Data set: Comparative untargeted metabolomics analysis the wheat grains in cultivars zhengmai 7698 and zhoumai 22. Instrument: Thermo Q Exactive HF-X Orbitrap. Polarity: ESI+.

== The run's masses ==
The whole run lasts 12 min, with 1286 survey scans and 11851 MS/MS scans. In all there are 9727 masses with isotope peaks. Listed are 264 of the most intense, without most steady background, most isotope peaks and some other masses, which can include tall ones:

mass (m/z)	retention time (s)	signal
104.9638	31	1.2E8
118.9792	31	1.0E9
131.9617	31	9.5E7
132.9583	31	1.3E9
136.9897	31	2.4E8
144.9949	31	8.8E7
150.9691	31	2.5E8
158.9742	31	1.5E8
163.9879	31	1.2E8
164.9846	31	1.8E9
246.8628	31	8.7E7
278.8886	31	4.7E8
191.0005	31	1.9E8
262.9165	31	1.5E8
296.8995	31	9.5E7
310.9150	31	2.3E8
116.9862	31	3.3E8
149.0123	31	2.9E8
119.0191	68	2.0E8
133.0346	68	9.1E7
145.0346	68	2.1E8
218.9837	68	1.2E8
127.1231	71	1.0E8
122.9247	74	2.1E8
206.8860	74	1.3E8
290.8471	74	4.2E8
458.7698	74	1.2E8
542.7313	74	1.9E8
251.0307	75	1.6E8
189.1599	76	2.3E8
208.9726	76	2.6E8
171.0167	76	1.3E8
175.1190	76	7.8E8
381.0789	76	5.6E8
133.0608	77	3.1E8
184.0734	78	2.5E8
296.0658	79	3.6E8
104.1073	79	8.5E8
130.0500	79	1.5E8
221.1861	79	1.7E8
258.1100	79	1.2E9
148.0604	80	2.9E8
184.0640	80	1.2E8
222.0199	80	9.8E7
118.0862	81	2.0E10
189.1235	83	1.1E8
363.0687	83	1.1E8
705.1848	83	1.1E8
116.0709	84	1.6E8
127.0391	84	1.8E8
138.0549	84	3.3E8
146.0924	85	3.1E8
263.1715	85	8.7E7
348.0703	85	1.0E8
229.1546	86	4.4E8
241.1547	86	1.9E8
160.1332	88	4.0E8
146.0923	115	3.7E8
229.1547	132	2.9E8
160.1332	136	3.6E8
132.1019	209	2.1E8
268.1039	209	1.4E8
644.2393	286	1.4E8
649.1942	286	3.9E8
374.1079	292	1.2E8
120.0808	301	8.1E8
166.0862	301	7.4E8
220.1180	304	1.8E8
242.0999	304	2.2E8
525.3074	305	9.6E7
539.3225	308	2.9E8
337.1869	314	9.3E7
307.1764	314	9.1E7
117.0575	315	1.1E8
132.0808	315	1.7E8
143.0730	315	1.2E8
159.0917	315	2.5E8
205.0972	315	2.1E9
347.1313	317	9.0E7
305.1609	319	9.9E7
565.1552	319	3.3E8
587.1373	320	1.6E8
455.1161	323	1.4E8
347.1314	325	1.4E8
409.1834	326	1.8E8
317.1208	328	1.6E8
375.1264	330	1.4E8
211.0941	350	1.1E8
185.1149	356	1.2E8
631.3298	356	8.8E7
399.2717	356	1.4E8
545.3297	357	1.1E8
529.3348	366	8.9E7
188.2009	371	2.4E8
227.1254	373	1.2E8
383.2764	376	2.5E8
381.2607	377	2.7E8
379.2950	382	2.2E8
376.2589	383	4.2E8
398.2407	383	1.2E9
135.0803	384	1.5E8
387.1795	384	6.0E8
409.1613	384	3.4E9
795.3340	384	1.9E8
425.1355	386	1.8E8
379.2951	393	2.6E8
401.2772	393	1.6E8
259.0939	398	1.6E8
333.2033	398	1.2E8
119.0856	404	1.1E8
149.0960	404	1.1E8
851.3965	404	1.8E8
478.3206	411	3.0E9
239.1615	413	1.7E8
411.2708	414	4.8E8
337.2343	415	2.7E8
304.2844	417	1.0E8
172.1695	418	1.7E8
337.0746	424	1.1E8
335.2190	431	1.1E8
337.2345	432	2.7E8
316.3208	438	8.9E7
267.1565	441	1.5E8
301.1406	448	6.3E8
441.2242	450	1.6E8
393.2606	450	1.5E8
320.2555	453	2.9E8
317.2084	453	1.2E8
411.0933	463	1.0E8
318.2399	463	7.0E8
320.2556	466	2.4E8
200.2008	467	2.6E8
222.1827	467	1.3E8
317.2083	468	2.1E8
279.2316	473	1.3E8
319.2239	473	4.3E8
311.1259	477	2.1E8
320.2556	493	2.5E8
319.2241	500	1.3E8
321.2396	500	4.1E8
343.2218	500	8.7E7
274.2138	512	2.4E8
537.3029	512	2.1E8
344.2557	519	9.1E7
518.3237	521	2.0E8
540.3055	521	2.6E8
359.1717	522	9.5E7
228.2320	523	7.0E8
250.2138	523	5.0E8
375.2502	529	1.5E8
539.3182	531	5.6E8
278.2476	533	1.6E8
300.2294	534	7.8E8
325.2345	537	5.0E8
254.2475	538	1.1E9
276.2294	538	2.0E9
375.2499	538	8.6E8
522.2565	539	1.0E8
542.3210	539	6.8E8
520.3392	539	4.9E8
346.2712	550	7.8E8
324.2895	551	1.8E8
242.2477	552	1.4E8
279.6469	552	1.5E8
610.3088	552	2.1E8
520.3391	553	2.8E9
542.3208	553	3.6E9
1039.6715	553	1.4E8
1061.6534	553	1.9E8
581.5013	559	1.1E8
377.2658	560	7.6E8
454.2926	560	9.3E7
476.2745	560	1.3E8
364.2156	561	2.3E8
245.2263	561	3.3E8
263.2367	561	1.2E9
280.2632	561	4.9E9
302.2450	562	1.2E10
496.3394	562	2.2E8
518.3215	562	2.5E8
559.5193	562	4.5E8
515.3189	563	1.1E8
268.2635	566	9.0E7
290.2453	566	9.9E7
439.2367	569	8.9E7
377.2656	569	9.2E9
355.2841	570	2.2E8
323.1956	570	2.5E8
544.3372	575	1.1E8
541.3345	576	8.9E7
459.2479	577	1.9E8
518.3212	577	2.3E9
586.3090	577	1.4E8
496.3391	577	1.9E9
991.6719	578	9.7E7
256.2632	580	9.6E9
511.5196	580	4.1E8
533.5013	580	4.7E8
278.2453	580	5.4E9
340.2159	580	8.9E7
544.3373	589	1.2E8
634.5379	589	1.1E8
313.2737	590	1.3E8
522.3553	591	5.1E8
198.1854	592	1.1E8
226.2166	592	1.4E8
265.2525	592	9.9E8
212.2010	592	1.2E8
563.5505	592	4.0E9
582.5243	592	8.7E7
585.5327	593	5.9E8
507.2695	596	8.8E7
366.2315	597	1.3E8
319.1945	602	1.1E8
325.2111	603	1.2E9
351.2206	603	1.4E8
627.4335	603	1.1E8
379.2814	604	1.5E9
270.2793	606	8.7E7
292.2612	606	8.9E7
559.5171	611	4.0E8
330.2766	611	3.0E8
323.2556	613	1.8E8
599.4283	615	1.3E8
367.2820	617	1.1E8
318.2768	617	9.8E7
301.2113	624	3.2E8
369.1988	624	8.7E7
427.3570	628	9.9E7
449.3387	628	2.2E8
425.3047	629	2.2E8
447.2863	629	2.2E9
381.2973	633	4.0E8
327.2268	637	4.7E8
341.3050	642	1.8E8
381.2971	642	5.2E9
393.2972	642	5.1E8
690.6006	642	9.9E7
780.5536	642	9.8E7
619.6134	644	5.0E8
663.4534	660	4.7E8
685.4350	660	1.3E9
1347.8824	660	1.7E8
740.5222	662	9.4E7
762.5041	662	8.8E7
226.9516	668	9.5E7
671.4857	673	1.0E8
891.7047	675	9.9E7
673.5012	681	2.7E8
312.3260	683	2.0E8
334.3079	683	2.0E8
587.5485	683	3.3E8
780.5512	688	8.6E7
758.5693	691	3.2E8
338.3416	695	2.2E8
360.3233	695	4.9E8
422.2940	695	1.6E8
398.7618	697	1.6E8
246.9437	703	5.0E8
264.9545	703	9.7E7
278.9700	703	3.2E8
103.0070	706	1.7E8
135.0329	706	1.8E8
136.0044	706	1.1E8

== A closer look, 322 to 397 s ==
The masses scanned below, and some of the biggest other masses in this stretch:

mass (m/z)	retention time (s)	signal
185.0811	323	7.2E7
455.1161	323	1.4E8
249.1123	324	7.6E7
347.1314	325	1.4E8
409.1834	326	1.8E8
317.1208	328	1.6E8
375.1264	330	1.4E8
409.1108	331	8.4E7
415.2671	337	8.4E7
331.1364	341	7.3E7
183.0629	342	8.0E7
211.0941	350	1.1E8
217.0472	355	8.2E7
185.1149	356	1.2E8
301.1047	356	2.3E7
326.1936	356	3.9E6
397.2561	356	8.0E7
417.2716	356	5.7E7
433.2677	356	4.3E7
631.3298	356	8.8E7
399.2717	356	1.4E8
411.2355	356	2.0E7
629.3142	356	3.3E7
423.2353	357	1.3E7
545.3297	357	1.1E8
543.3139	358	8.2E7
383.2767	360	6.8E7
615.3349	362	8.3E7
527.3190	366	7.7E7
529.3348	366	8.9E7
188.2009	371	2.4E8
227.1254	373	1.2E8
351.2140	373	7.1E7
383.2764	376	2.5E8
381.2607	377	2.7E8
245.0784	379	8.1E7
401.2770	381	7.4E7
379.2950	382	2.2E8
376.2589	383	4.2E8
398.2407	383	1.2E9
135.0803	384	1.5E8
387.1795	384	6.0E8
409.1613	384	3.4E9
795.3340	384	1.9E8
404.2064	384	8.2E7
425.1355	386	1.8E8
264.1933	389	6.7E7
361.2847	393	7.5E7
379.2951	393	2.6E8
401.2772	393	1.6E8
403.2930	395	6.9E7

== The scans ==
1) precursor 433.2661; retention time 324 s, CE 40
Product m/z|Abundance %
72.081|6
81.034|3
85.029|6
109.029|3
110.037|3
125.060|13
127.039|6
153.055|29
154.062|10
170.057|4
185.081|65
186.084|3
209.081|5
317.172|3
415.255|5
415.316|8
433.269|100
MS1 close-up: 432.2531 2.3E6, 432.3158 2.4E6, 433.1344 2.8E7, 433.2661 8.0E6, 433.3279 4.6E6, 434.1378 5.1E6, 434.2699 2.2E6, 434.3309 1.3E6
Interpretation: Ion formula probably C22H38N2NaO5+. This ion alone may not settle the call. The spectrum may be mixed.
Peak assignments: 72.081 C4H10N+; 81.034 C5H5O+; 85.029 C4H5O2+; 109.029 C6H5O2+; 125.060 C7H9O2+; 127.039 C6H7O3+; 153.055 C8H9O3+; 154.062 C9H9NNa+; 170.057 C9H9NNaO+; 185.081 C9H13O4+; 209.081 C11H13O4+; 317.172 C17H26NaO4+; 433.269 C22H38N2NaO5+ (precursor)

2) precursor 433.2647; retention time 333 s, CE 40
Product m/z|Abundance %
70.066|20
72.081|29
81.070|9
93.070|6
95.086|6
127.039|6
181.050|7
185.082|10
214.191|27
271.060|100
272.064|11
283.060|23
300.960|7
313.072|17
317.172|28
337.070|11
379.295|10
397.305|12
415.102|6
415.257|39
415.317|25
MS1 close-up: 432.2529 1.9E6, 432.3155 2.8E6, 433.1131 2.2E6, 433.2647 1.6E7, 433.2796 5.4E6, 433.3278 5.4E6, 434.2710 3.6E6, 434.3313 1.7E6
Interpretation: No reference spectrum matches. No confident formula. Small ions: 127.039 C6H7O3+, 95.086 C7H11+, 93.070 C7H9+, 81.070 C6H9+, 72.081 C4H10N+, 70.066 C4H8N+. The spectrum may be mixed.

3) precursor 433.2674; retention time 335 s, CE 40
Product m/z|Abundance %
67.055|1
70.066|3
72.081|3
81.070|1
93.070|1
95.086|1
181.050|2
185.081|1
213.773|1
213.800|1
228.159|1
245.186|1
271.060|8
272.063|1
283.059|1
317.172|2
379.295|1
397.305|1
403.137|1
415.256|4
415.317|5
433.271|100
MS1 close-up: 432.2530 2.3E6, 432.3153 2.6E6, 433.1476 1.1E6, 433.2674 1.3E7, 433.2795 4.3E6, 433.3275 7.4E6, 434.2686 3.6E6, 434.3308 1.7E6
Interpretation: Ion formula C22H38N2NaO5+; adduct and structure open. This ion alone may not settle the call. The spectrum may be mixed.

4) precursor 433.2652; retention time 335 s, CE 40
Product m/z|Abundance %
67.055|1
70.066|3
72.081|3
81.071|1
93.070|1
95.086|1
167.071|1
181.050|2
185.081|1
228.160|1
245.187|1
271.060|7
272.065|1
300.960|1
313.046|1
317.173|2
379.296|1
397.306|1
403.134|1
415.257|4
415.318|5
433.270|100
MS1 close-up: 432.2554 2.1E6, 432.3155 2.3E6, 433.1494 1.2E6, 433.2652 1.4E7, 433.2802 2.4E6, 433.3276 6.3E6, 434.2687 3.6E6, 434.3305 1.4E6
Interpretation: Ion formula probably C22H38N2NaO5+. This ion alone may not settle the call.
Peak assignments: 67.055 C5H7+; 70.066 C4H8N+; 72.081 C4H10N+; 81.071 C6H9+; 93.070 C7H9+; 95.086 C7H11+; 167.071 C9H11O3+; 181.050 C9H9O4+; 185.081 C9H13O4+; 228.160 C12H22NO3+; 245.187 C12H25N2O3+; 317.173 C17H26NaO4+; 415.257 C22H36N2NaO4+ (loss of H2O); 433.270 C22H38N2NaO5+ (precursor)

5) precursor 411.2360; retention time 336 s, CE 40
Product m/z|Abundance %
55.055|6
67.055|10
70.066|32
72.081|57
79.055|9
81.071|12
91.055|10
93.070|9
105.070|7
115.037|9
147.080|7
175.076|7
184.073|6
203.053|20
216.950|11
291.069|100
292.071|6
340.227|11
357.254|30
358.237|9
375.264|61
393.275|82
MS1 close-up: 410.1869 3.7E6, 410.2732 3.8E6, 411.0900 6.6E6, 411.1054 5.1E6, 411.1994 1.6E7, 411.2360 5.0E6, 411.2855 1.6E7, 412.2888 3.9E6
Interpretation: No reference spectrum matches. No confident formula. Small ions: 105.070 C8H9+, 93.070 C7H9+, 91.055 C7H7+, 81.071 C6H9+, 79.055 C6H7+, 72.081 C4H10N+, 70.066 C4H8N+, 67.055 C5H7+, 55.055 C4H7+. The spectrum may be mixed.

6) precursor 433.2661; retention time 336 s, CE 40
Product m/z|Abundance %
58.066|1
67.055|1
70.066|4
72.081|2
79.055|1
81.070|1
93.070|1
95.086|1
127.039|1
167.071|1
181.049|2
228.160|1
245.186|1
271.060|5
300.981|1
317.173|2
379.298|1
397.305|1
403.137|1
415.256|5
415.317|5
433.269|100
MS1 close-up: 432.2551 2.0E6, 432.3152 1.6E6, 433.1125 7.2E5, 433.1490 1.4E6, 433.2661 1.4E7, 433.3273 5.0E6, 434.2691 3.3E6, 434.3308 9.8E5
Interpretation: Likely formula C22H38N2O5 ([M+Na]+, ion C22H38N2NaO5+). This ion alone may not settle the call.
Peak assignments: 58.066 C3H8N+; 67.055 C5H7+; 70.066 C4H8N+; 72.081 C4H10N+; 79.055 C6H7+; 81.070 C6H9+; 93.070 C7H9+; 95.086 C7H11+; 127.039 C6H7O3+; 167.071 C9H11O3+; 181.049 C9H9O4+; 228.160 C12H22NO3+; 245.186 C12H25N2O3+; 317.173 C17H26NaO4+; 415.256 C22H36N2NaO4+ (loss of H2O); 433.269 C22H38N2NaO5+ (precursor)

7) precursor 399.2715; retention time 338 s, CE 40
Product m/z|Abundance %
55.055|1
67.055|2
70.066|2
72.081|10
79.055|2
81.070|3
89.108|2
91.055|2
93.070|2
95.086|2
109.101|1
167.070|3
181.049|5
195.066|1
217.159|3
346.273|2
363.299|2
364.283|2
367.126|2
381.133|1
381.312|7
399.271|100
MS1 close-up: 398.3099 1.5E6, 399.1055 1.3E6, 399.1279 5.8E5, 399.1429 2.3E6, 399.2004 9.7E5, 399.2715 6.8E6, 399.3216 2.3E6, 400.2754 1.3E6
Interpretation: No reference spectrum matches. No confident formula. Small ions: 109.101 C8H13+, 95.086 C7H11+, 93.070 C7H9+, 91.055 C7H7+, 89.108 C4H13N2+, 81.070 C6H9+, 79.055 C6H7+, 72.081 C4H10N+, 70.066 C4H8N+, 67.055 C5H7+, 55.055 C4H7+. The spectrum may be mixed.

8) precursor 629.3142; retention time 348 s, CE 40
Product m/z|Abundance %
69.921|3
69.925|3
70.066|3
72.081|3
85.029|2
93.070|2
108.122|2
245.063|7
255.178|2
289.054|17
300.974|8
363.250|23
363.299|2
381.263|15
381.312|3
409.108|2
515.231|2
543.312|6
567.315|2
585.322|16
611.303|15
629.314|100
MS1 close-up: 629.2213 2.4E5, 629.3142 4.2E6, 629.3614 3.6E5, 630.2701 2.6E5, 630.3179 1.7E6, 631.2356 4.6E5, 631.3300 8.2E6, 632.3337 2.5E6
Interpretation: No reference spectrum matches. No confident formula. Small ions: 93.070 C7H9+, 85.029 C4H5O2+, 72.081 C4H10N+, 70.066 C4H8N+.

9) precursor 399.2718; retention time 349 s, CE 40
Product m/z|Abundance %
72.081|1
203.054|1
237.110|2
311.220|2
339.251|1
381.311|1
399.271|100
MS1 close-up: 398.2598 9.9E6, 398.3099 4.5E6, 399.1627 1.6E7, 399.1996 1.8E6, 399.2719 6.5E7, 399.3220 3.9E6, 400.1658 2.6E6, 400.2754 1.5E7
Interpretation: Ion formula probably C20H40NaO6+. This scan alone may not settle the call.

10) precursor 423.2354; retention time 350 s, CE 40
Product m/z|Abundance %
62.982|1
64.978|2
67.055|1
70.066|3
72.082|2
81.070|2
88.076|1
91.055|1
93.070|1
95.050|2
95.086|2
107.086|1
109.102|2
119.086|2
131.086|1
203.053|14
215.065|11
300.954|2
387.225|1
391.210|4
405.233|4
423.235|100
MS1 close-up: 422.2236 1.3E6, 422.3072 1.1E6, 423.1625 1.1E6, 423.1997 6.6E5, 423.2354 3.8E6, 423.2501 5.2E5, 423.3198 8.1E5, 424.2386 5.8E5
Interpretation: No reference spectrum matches. No confident formula. Neutral losses: CH4O to 391.210. Small ions: 131.086 C10H11+, 119.086 C9H11+, 109.102 C8H13+, 107.086 C8H11+, 95.086 C7H11+, 95.050 C6H7O+, 93.070 C7H9+, 91.055 C7H7+, 88.076 C4H10NO+, 81.070 C6H9+, 72.082 C4H10N+, 70.066 C4H8N+, 67.055 C5H7+.

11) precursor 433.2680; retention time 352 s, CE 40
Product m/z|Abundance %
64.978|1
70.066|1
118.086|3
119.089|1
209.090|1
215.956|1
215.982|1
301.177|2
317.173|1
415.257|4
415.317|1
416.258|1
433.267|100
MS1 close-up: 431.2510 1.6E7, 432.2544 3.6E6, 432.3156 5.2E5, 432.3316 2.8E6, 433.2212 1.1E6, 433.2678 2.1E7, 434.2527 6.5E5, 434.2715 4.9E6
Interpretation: Ion formula probably C22H38N2NaO5+. This ion alone may not settle the call.
Peak assignments: 70.066 C4H8N+; 118.086 C5H12NO2+; 209.090 C8H14N2NaO3+; 317.173 C17H26NaO4+; 415.257 C22H36N2NaO4+ (loss of H2O); 433.267 C22H38N2NaO5+ (precursor)

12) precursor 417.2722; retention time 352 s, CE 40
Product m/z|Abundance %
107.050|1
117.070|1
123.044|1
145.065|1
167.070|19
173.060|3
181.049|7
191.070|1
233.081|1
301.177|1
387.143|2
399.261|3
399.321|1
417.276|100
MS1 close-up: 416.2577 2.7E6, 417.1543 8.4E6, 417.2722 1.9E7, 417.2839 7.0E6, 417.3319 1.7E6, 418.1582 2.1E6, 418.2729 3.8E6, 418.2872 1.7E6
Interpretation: Likely formula C22H38N2O4 ([M+Na]+, ion C22H38N2NaO4+). This ion alone may not settle the call. The spectrum may be mixed.
Peak assignments: 107.050 C7H7O+; 117.070 C9H9+; 123.044 C7H7O2+; 145.065 C10H9O+; 167.070 C9H11O3+; 173.060 C11H9O2+; 181.049 C9H9O4+; 191.070 C11H11O3+; 301.177 C17H26NaO3+; 417.276 C22H38N2NaO4+ (precursor)

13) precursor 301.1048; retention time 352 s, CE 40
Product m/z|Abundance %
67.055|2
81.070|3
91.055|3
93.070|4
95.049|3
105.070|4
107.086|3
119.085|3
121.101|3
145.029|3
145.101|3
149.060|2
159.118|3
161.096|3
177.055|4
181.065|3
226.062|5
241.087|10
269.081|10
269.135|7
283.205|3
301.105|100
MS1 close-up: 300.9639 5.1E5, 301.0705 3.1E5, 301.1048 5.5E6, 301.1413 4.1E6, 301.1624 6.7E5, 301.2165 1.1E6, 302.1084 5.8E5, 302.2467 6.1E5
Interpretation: Ion formula probably C15H18NaO5+. This scan alone may not settle the call. The spectrum may be mixed.
Peak assignments: 67.055 C5H7+; 81.070 C6H9+; 91.055 C7H7+; 93.070 C7H9+; 95.049 C6H7O+; 105.070 C8H9+; 107.086 C8H11+; 119.085 C9H11+; 121.101 C9H13+; 145.029 C9H5O2+; 145.101 C11H13+; 149.060 C9H9O2+; 159.118 C12H15+; 161.096 C11H13O+; 177.055 C10H9O3+; 181.065 C13H9O+; 241.087 C15H13O3+; 301.105 C15H18NaO5+ (precursor)

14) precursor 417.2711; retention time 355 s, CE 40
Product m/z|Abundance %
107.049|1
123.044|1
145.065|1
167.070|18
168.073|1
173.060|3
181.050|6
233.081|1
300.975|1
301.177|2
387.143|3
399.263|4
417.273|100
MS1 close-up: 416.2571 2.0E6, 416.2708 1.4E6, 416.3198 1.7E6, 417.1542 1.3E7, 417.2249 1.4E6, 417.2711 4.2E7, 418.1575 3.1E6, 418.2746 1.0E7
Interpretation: Ion formula probably C22H38N2NaO4+. This ion alone may not settle the call.
Peak assignments: 107.049 C7H7O+; 123.044 C7H7O2+; 145.065 C10H9O+; 167.070 C9H11O3+; 173.060 C11H9O2+; 181.050 C9H9O4+; 301.177 C17H26NaO3+; 399.263 C22H36N2NaO3+ (loss of H2O); 417.273 C22H38N2NaO4+ (precursor)

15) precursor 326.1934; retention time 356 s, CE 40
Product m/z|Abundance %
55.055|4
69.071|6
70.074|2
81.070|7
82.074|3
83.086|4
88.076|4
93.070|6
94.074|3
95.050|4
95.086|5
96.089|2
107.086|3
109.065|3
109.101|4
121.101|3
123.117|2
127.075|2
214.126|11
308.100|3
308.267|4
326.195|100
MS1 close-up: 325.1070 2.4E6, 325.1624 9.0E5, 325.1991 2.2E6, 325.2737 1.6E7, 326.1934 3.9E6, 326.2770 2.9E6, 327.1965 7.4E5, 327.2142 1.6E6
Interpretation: Ion formula probably C15H29NNaO5+. This ion alone may not settle the call. The spectrum may be mixed.
Peak assignments: 55.055 C4H7+; 69.071 C5H9+; 81.070 C6H9+; 83.086 C6H11+; 88.076 C4H10NO+; 93.070 C7H9+; 95.050 C6H7O+; 95.086 C7H11+; 107.086 C8H11+; 109.065 C7H9O+; 109.101 C8H13+; 121.101 C9H13+; 123.117 C9H15+; 127.075 C7H11O2+; 326.195 C15H29NNaO5+ (precursor)

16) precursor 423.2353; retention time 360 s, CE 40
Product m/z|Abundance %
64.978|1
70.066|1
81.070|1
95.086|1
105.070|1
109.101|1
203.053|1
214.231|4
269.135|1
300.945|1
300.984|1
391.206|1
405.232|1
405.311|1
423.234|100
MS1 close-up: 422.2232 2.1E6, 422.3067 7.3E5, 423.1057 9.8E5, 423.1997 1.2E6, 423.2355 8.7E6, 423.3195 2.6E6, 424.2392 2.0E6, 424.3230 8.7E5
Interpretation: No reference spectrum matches. No confident formula. Small ions: 109.101 C8H13+, 105.070 C8H9+, 95.086 C7H11+, 81.070 C6H9+, 70.066 C4H8N+.

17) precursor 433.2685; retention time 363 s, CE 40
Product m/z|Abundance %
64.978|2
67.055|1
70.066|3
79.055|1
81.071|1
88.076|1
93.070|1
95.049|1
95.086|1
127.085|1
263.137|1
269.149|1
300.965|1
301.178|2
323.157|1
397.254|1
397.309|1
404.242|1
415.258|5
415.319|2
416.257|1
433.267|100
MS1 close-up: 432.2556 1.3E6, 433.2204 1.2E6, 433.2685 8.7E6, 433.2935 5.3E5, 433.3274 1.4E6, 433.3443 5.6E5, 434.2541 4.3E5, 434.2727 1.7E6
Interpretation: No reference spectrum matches. No confident formula. Small ions: 95.086 C7H11+, 95.049 C6H7O+, 93.070 C7H9+, 88.076 C4H10NO+, 81.071 C6H9+, 79.055 C6H7+, 70.066 C4H8N+, 67.055 C5H7+.

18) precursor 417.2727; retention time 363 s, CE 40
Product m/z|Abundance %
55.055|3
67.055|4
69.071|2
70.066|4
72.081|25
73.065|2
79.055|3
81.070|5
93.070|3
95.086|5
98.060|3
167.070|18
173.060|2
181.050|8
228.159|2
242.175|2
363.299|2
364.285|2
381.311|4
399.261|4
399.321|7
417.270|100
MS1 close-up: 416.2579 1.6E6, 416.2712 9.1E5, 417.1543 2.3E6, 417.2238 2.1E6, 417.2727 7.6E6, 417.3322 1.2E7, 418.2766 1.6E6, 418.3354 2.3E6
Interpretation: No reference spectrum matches. Candidate ion formulas, none certain: C22H38N2NaO4+, score 0.49. Small ions: 98.060 C5H8NO+, 95.086 C7H11+, 93.070 C7H9+, 81.070 C6H9+, 79.055 C6H7+, 73.065 C4H9O+, 72.081 C4H10N+, 70.066 C4H8N+, 69.071 C5H9+, 67.055 C5H7+, 55.055 C4H7+. The spectrum may be mixed.

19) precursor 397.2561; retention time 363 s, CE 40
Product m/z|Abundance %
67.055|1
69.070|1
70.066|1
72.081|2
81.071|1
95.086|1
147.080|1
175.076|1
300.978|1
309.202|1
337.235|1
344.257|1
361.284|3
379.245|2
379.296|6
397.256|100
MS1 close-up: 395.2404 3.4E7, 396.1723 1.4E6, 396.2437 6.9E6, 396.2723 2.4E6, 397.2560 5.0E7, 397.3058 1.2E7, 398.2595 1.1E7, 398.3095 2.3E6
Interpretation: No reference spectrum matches. No confident formula. Neutral losses: C2H4O2 to 337.235. Small ions: 95.086 C7H11+, 81.071 C6H9+, 72.081 C4H10N+, 70.066 C4H8N+, 69.070 C5H9+, 67.055 C5H7+.

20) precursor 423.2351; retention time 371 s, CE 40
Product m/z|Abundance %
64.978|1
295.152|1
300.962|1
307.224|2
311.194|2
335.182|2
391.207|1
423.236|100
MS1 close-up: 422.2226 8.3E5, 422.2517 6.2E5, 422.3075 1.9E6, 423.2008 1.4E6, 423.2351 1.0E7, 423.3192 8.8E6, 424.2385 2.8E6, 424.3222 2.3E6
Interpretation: Ion formula probably C21H36NaO7+. This ion alone may not settle the call. The spectrum may be mixed.

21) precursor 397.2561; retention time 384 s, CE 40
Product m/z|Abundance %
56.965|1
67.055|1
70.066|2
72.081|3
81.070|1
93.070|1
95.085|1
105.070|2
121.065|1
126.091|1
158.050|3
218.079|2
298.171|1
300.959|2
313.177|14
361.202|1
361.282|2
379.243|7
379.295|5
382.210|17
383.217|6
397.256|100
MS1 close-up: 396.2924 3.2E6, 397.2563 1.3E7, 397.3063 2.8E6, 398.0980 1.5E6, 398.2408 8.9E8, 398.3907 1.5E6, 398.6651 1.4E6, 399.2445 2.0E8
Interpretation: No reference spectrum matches. No confident formula. Small ions: 105.070 C8H9+, 95.085 C7H11+, 93.070 C7H9+, 81.070 C6H9+, 72.081 C4H10N+, 70.066 C4H8N+, 67.055 C5H7+.

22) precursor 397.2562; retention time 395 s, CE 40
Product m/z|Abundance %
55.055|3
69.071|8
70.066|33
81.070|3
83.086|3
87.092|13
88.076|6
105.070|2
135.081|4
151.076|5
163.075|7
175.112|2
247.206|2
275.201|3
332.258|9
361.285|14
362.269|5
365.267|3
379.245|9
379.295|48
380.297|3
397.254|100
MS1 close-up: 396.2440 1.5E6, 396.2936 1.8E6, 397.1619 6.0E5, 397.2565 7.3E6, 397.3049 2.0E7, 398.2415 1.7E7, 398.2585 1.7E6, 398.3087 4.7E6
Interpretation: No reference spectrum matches. No confident formula. Small ions: 135.081 C9H11O+, 88.076 C4H10NO+, 87.092 C4H11N2+, 83.086 C6H11+, 81.070 C6H9+, 70.066 C4H8N+, 69.071 C5H9+, 55.055 C4H7+. The spectrum may be mixed.

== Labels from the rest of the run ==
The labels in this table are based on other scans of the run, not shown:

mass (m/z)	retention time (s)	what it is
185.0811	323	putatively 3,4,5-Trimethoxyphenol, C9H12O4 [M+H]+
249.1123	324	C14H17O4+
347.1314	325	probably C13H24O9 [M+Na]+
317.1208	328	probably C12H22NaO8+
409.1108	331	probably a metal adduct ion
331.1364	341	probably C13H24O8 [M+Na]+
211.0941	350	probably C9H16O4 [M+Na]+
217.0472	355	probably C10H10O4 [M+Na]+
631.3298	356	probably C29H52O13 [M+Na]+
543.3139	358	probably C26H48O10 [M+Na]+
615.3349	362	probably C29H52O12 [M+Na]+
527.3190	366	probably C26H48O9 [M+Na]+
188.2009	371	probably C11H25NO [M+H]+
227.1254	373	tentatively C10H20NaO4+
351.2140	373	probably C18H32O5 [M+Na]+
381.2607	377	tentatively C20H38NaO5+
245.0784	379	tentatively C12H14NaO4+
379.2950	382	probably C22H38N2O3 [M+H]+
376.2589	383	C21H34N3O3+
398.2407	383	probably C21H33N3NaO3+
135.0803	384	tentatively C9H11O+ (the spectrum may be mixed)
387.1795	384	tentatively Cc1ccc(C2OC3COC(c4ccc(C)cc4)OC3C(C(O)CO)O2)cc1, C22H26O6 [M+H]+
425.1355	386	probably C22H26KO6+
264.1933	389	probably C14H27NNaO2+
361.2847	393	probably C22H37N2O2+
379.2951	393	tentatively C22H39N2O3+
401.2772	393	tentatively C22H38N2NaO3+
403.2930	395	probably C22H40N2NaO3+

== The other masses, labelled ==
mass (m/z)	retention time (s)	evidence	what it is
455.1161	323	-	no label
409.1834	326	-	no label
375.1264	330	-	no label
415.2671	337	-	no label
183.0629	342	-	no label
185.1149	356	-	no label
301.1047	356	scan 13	tentatively C15H18NaO5+ (the spectrum may be mixed)
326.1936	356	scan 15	tentatively C15H29NNaO5+ (the spectrum may be mixed)
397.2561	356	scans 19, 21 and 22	no label
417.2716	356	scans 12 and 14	probably C22H38N2O4 [M+Na]+ (the spectrum may be mixed)
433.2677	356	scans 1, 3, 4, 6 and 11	probably C22H38N2O5 [M+Na]+
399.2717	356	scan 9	tentatively C20H40NaO6+
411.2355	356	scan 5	no label
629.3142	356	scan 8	no label
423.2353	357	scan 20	tentatively C21H36NaO7+ (the spectrum may be mixed)
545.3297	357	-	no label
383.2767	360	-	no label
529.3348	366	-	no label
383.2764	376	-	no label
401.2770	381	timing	probably [M+Na]+ of the molecule that gives 379.2950 (C22H38N2O3)
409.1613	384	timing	probably [M+Na]+ of the molecule that gives 387.1795 (C22H26O6)
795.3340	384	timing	probably [2M+Na]+ of the molecule that gives 387.1795 (C22H26O6)
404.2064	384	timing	probably [M+NH4]+ of the molecule that gives 387.1795 (C22H26O6)

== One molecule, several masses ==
- At 382 s, 2 masses probably come from one molecule, C22H38N2O3: 379.2950 [M+H]+ and 401.2770 [M+Na]+.
- At 384 s, 4 masses probably come from one molecule, tentatively Cc1ccc(C2OC3COC(c4ccc(C)cc4)OC3C(C(O)CO)O2)cc1 (C22H26O6): 387.1795 [M+H]+, 409.1613 [M+Na]+, 404.2064 [M+NH4]+ and 795.3340 [2M+Na]+.